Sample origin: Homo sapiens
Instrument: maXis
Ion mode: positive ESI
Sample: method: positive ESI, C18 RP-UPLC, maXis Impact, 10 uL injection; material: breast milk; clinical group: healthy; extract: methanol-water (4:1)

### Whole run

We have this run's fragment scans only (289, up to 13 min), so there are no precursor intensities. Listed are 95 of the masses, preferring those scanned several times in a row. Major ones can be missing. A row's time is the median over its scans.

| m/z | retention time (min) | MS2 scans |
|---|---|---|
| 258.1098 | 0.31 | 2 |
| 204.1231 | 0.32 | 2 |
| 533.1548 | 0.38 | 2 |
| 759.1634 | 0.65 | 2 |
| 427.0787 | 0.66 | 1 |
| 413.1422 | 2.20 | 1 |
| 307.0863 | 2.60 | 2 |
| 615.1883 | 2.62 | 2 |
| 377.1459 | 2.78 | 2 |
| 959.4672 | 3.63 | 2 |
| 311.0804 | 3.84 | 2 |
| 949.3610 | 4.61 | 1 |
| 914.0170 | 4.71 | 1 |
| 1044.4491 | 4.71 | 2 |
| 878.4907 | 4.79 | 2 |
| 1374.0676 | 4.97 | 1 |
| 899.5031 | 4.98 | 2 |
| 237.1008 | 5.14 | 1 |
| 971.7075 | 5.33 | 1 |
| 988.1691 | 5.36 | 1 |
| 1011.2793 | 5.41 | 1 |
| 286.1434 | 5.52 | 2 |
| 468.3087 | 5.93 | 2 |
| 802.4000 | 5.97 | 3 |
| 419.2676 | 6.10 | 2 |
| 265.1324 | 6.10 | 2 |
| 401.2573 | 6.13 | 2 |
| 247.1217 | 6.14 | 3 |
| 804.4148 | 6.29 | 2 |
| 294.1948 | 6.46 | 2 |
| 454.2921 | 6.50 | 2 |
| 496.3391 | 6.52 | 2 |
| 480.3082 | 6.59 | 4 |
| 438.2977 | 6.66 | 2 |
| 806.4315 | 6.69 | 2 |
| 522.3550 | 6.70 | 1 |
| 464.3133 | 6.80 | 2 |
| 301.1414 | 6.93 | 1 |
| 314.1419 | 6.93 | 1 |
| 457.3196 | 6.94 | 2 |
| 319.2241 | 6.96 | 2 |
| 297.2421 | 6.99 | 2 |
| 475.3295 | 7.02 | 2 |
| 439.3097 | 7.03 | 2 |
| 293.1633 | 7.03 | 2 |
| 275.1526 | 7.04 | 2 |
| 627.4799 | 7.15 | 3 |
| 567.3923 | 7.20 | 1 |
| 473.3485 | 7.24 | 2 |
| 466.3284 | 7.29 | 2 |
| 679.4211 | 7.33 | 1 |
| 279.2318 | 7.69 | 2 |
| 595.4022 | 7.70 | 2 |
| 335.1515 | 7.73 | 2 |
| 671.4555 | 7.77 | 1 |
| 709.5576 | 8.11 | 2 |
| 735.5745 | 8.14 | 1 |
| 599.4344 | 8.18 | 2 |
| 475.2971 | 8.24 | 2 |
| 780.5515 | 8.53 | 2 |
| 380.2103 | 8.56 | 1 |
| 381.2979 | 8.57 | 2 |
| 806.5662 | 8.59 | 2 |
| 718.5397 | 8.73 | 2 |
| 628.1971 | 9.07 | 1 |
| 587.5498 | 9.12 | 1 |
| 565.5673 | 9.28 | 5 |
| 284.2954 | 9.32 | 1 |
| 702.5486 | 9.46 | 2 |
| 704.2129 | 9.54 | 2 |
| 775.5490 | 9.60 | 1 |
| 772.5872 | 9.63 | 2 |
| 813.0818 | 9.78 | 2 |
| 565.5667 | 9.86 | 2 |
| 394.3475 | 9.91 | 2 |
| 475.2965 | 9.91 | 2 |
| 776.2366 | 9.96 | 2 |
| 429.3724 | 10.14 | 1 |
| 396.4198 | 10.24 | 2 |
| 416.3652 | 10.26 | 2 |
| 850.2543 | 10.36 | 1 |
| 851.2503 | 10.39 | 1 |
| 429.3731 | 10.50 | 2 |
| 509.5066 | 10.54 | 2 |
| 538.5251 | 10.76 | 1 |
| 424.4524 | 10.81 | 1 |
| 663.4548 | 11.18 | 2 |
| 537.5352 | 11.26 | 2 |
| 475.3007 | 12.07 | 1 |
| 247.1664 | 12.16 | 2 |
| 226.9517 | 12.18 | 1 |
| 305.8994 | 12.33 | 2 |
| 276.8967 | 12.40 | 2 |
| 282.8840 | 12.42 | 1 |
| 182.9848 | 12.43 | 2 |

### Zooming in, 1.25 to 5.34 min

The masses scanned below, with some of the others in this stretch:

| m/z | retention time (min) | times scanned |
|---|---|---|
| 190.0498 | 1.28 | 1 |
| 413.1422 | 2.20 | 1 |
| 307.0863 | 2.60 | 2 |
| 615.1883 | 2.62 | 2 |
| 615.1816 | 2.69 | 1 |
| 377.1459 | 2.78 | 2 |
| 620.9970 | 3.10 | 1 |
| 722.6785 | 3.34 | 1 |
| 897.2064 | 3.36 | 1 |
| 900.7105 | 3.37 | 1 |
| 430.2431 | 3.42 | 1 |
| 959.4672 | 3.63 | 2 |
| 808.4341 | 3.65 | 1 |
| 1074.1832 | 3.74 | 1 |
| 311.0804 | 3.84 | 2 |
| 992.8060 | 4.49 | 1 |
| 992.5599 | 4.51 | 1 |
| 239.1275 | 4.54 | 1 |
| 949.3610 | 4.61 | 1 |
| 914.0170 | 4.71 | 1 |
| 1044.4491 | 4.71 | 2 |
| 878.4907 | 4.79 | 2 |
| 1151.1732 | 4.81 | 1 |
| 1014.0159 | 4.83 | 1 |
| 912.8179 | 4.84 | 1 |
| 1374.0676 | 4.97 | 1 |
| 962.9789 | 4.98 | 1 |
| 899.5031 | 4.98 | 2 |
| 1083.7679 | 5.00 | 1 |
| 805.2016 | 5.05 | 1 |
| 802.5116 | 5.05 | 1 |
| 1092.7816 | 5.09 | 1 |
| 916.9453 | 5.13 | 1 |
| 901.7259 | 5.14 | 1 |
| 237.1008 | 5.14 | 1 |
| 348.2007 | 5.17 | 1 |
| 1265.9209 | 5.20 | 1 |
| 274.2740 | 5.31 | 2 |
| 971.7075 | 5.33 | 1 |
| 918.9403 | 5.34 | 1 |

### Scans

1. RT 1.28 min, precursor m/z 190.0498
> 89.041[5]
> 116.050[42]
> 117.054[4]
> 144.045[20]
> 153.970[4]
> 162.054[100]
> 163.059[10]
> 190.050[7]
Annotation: The ion is C10H8NO3+. This scan alone may not settle the call.

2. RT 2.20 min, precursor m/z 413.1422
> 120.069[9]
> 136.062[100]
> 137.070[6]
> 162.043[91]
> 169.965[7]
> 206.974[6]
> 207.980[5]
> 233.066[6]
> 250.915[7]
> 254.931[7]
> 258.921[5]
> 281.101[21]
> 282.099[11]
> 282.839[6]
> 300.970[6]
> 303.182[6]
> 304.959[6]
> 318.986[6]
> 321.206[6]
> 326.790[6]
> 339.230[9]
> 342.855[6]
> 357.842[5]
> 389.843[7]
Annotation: Tentatively N6-Threonylcarbamoyladenosine, CC(O)C(NC(=O)Nc1ncnc2c1ncn2C1OC(CO)C(O)C1O)C(=O)O (C15H20N6O8, [M+H]+).
Peaks:
- 136.062 = C5H6N5+
- 137.070 = C7H9N2O+
- 162.043 = C8H6N2O2+•
- 233.066 = C9H13O7+
- 281.101 = C12H15N3O5+•
- 282.099 = C14H12N5O2+
Ranked candidates for C15H20N6O8 [M+H]+:
- N6-Threonylcarbamoyladenosine, CC(O)C(NC(=O)Nc1ncnc2c1ncn2C1OC(CO)C(O)C1O)C(=O)O (67%)
- none of these (33%)

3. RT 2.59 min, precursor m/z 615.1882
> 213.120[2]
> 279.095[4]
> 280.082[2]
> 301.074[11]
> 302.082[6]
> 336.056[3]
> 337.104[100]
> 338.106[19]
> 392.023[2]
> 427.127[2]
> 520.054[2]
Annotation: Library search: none. Formula: undetermined.

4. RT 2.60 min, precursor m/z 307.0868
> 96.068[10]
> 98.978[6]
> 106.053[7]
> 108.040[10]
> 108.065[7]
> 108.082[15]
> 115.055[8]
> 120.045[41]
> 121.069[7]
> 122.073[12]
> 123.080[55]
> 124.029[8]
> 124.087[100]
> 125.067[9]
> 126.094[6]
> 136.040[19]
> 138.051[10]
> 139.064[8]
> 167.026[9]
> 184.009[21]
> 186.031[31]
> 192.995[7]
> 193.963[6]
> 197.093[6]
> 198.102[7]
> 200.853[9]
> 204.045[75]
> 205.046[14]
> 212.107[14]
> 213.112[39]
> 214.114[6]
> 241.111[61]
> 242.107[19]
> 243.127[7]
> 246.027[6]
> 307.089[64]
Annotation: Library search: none. Formula: undetermined. By mass alone: 124.087 C6H10N3+, 115.055 C9H7+, 108.082 C7H10N+, 108.065 C3H10NO3+.

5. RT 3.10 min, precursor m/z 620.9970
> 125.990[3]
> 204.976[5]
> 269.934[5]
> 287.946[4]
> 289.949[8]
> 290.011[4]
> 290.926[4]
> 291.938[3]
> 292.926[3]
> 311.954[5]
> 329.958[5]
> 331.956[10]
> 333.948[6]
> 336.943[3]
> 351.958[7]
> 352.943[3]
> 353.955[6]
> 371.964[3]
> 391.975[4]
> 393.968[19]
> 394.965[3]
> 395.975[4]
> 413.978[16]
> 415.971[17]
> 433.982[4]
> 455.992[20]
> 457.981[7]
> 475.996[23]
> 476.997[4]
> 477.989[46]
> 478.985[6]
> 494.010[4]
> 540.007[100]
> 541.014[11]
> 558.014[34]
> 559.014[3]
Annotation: Reads as inorganic or metal-containing ion.

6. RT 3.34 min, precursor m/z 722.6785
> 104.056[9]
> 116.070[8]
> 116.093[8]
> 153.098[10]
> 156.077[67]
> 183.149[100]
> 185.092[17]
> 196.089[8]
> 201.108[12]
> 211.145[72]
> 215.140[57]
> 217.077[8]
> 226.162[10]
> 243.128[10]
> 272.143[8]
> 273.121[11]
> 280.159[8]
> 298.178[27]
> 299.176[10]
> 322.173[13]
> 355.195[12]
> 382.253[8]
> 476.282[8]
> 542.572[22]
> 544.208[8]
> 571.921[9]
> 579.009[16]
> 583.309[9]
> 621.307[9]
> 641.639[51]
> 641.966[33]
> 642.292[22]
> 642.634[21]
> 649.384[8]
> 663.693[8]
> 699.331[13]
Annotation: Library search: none. Formula candidates: C44H88N3O4+ 0.09. By mass alone: 156.077 C6H10N3O2+.

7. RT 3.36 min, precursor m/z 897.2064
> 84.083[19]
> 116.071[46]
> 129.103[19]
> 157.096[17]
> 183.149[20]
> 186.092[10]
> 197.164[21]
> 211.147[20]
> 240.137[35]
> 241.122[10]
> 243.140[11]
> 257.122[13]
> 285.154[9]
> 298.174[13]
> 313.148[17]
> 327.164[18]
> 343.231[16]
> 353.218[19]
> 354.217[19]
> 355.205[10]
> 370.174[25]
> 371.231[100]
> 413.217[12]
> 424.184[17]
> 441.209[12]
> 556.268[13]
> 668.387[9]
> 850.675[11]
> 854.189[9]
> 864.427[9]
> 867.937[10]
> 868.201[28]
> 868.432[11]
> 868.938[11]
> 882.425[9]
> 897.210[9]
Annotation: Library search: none. Formula: undetermined. By mass alone: 129.103 C6H13N2O+, 116.071 C5H10NO2+.

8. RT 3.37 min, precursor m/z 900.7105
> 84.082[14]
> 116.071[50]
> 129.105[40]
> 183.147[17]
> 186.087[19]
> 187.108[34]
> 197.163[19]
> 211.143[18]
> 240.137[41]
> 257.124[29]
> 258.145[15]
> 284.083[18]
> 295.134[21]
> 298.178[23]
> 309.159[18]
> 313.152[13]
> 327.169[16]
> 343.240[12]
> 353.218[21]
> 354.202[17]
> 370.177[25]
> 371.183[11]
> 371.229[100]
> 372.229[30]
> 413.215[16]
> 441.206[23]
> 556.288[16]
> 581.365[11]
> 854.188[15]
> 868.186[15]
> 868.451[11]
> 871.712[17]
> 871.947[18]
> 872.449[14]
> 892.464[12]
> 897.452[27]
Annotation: Best ion formula, uncertain: C58H94NO6+. This scan alone may not settle the call.

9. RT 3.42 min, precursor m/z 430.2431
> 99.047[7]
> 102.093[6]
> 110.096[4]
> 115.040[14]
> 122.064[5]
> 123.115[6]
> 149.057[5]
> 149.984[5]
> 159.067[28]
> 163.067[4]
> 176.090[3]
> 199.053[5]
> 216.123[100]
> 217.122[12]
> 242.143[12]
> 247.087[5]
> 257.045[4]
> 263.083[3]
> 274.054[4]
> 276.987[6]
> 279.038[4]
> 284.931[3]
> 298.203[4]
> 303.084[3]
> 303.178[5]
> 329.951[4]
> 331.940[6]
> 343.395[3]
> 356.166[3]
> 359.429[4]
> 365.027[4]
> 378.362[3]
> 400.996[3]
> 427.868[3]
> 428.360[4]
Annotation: Best ion formula, uncertain: C21H36NO8+. This scan alone may not settle the call.
Peaks:
- 115.040 = C5H7O3+
- 216.123 = C10H18NO4+
- 217.122 = C14H17O2+

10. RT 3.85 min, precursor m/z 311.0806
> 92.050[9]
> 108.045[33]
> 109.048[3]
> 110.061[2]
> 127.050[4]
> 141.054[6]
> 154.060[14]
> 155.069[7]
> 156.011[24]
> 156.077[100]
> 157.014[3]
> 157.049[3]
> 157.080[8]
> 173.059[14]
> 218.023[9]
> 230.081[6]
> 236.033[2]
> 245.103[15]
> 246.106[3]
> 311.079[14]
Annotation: [M+H]+ of C12H14N4O4S, probably Sulfadimethoxine, COc1cc(NS(=O)(=O)c2ccc(N)cc2)nc(OC)n1.
Peaks:
- 92.050 = C6H6N+ (piece *c1ccc(N)cc1)
- 108.045 = C6H6NO+
- 156.011 = C6H6NO2S+ (piece *S(=O)(=O)c1ccc(N)cc1)
- 156.077 = C6H10N3O2+ (piece *Nc1cc(OC)nc(OC)n1)
- 173.059 = C9H7N3O+•
- 218.023 = C6H8N3O4S+ (piece *S(=O)(=O)Nc1cc(OC)nc(OC)n1)
- 245.103 = C12H13N4O2+ loss of H2O2S
- 311.079 = precursor
Ranked candidates for C12H14N4O4S [M+H]+:
- Sulfadimethoxine, COc1cc(NS(=O)(=O)c2ccc(N)cc2)nc(OC)n1 (79%)
- sulphamoprine, COc1cc(OC)nc(NS(=O)(=O)c2ccc(N)cc2)n1 (9%)
- Sulfadoxine, COc1ncnc(NS(=O)(=O)c2ccc(N)cc2)c1OC (5%)
- none of these (7%)

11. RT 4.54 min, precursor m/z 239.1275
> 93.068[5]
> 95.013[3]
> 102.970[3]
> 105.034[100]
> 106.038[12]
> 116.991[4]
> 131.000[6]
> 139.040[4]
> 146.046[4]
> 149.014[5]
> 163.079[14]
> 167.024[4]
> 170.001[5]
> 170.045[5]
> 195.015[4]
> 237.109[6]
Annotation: Likely formula C13H18O4 ([M+H]+, ion C13H19O4+). Likely class: Benzene and substituted derivatives. This scan alone may not settle the call.
Peaks:
- 105.034 = C7H5O+
- 139.040 = C7H7O3+
Ranked candidates for C13H18O4 [M+H]+:
- 1-(2-hydroxypropoxy)propan-2-yl benzoate, CC(O)COCC(C)OC(=O)c1ccccc1 (6%)
- 2-(2-hydroxypropoxy)propyl benzoate, CC(O)COC(C)COC(=O)c1ccccc1 (5%)
- 3-(3-hydroxypropoxy)propyl benzoate, O=C(OCCCOCCCO)c1ccccc1 (4%)
- none of these (85%)

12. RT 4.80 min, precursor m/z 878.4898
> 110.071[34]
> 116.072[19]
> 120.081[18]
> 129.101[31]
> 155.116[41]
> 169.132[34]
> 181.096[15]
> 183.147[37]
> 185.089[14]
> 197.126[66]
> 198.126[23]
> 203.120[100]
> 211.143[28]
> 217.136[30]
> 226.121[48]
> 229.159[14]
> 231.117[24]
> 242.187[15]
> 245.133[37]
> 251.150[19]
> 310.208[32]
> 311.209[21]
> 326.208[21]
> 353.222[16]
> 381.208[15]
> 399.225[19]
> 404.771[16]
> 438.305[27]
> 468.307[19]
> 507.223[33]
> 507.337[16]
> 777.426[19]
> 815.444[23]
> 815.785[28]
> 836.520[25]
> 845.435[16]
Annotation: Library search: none. Formula: undetermined. By mass alone: 120.081 C8H10N+, 116.072 C5H10NO2+. Commonly read as 120.081 (phenylalanine immonium), though other structures fit.

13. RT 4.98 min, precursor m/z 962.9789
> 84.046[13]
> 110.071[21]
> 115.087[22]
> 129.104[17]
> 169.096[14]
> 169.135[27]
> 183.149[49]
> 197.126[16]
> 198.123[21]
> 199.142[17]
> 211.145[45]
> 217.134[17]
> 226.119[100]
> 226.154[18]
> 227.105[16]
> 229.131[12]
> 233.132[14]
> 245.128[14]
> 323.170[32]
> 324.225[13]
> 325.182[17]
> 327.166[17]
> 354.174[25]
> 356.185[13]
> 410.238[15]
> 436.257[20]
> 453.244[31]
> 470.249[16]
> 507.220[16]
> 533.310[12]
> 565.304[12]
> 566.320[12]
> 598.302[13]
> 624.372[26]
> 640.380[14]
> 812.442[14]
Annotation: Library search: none. Formula: undetermined. By mass alone: 115.087 C5H11N2O+, 110.071 C5H8N3+. Commonly read as 110.071 (histidine immonium), though other structures fit.

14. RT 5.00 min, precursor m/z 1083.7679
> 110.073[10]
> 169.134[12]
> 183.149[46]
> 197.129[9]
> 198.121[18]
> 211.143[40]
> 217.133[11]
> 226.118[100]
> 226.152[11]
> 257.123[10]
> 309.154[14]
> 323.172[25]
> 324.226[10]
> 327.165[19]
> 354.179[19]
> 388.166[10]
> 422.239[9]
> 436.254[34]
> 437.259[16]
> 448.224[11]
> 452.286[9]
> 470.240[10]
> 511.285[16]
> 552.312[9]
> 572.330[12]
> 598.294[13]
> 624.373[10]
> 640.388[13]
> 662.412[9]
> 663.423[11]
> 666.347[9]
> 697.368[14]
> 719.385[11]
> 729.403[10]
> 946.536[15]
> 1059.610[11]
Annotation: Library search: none. Formula: undetermined.

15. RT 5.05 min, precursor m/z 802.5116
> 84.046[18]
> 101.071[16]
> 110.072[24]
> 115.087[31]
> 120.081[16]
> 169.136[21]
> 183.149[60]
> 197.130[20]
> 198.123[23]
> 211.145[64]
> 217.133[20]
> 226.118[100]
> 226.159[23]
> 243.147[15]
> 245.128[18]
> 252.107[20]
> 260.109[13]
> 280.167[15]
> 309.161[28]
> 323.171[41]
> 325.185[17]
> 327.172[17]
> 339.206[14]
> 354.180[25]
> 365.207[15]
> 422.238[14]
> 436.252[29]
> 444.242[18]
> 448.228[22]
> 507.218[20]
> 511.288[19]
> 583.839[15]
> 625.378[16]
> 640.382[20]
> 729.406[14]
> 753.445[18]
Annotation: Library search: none. Formula: undetermined. By mass alone: 120.081 C8H10N+, 115.087 C5H11N2O+, 101.071 C4H9N2O+. Commonly read as 120.081 (phenylalanine immonium), though other structures fit.

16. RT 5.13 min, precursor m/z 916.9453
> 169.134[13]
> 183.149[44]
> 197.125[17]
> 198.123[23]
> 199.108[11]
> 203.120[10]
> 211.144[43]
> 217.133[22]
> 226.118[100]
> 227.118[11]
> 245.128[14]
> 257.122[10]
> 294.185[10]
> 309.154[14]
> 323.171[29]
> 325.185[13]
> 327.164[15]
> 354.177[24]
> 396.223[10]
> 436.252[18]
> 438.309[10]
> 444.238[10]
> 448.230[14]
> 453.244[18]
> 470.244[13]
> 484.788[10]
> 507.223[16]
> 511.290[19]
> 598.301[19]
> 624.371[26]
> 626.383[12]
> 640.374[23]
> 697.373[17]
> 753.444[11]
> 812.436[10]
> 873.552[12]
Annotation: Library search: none. Formula: undetermined. By mass alone: 169.134 C9H17N2O+.

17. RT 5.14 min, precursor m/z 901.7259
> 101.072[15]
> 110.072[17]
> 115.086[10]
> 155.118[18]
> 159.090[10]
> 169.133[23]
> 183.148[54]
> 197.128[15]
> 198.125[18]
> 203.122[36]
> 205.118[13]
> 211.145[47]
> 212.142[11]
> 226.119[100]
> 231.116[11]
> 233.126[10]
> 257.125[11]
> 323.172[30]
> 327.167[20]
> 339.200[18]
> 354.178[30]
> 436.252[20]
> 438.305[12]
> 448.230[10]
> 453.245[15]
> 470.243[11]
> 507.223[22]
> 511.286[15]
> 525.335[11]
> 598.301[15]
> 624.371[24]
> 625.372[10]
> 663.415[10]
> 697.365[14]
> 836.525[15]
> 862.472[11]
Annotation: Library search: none. Formula: undetermined. By mass alone: 115.086 C5H11N2O+, 110.072 C5H8N3+, 101.072 C4H9N2O+. Commonly read as 110.072 (histidine immonium), though other structures fit.

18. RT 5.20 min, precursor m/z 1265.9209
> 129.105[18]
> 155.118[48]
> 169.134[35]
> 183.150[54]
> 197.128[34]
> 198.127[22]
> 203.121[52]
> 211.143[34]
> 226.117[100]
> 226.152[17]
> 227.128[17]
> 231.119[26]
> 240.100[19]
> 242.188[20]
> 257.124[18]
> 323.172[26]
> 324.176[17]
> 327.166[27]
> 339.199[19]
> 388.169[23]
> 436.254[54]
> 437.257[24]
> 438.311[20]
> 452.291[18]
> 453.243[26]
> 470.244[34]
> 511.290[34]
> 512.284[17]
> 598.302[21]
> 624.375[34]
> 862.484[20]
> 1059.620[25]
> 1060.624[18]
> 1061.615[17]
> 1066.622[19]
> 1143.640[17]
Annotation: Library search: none. Formula: undetermined. By mass alone: 169.134 C9H17N2O+.

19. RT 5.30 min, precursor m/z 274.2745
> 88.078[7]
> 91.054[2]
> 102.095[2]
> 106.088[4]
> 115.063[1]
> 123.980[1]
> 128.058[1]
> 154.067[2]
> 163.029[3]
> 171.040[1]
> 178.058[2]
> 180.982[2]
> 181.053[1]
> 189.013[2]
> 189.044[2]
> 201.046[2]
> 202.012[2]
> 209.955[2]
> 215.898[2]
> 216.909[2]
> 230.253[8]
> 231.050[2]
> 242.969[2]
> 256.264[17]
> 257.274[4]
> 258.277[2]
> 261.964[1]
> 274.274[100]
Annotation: Best ion formula, uncertain: C16H36NO2+.

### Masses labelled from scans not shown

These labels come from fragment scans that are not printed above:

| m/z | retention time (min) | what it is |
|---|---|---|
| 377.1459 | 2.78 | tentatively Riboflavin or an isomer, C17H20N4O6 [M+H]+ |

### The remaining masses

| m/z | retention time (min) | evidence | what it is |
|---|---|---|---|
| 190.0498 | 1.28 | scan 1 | probably C10H8NO3+ |
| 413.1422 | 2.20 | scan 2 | tentatively N6-Threonylcarbamoyladenosine, C15H20N6O8 [M+H]+ |
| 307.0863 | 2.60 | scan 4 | unlabelled |
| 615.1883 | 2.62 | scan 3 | unlabelled |
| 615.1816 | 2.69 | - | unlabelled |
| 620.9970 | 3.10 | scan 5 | probably an inorganic or metal-containing ion |
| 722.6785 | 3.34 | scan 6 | unlabelled |
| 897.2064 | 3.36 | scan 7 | unlabelled |
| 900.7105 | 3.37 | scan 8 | tentatively C58H94NO6+ |
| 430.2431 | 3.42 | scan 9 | tentatively C21H36NO8+ |
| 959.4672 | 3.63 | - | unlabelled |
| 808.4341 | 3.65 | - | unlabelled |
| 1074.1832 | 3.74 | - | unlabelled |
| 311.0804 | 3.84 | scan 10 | likely Sulfadimethoxine, C12H14N4O4S [M+H]+, often an added standard |
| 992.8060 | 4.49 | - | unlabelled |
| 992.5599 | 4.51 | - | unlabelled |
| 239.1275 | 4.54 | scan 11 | probably C13H18O4 [M+H]+ |
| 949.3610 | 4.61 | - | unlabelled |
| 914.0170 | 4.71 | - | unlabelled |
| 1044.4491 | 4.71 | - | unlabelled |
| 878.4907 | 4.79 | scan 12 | unlabelled |
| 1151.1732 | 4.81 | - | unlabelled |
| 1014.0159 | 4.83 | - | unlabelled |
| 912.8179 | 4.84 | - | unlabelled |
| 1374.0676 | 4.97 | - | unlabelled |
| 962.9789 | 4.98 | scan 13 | unlabelled |
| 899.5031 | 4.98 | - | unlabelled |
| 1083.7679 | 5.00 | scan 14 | unlabelled |
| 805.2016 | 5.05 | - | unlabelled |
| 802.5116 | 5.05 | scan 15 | unlabelled |
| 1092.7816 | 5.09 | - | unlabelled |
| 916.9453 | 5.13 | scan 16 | unlabelled |
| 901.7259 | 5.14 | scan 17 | unlabelled |
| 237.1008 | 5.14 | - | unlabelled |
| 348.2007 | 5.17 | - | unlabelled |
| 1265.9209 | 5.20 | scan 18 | unlabelled |
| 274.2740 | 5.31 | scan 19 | tentatively C16H36NO2+ |
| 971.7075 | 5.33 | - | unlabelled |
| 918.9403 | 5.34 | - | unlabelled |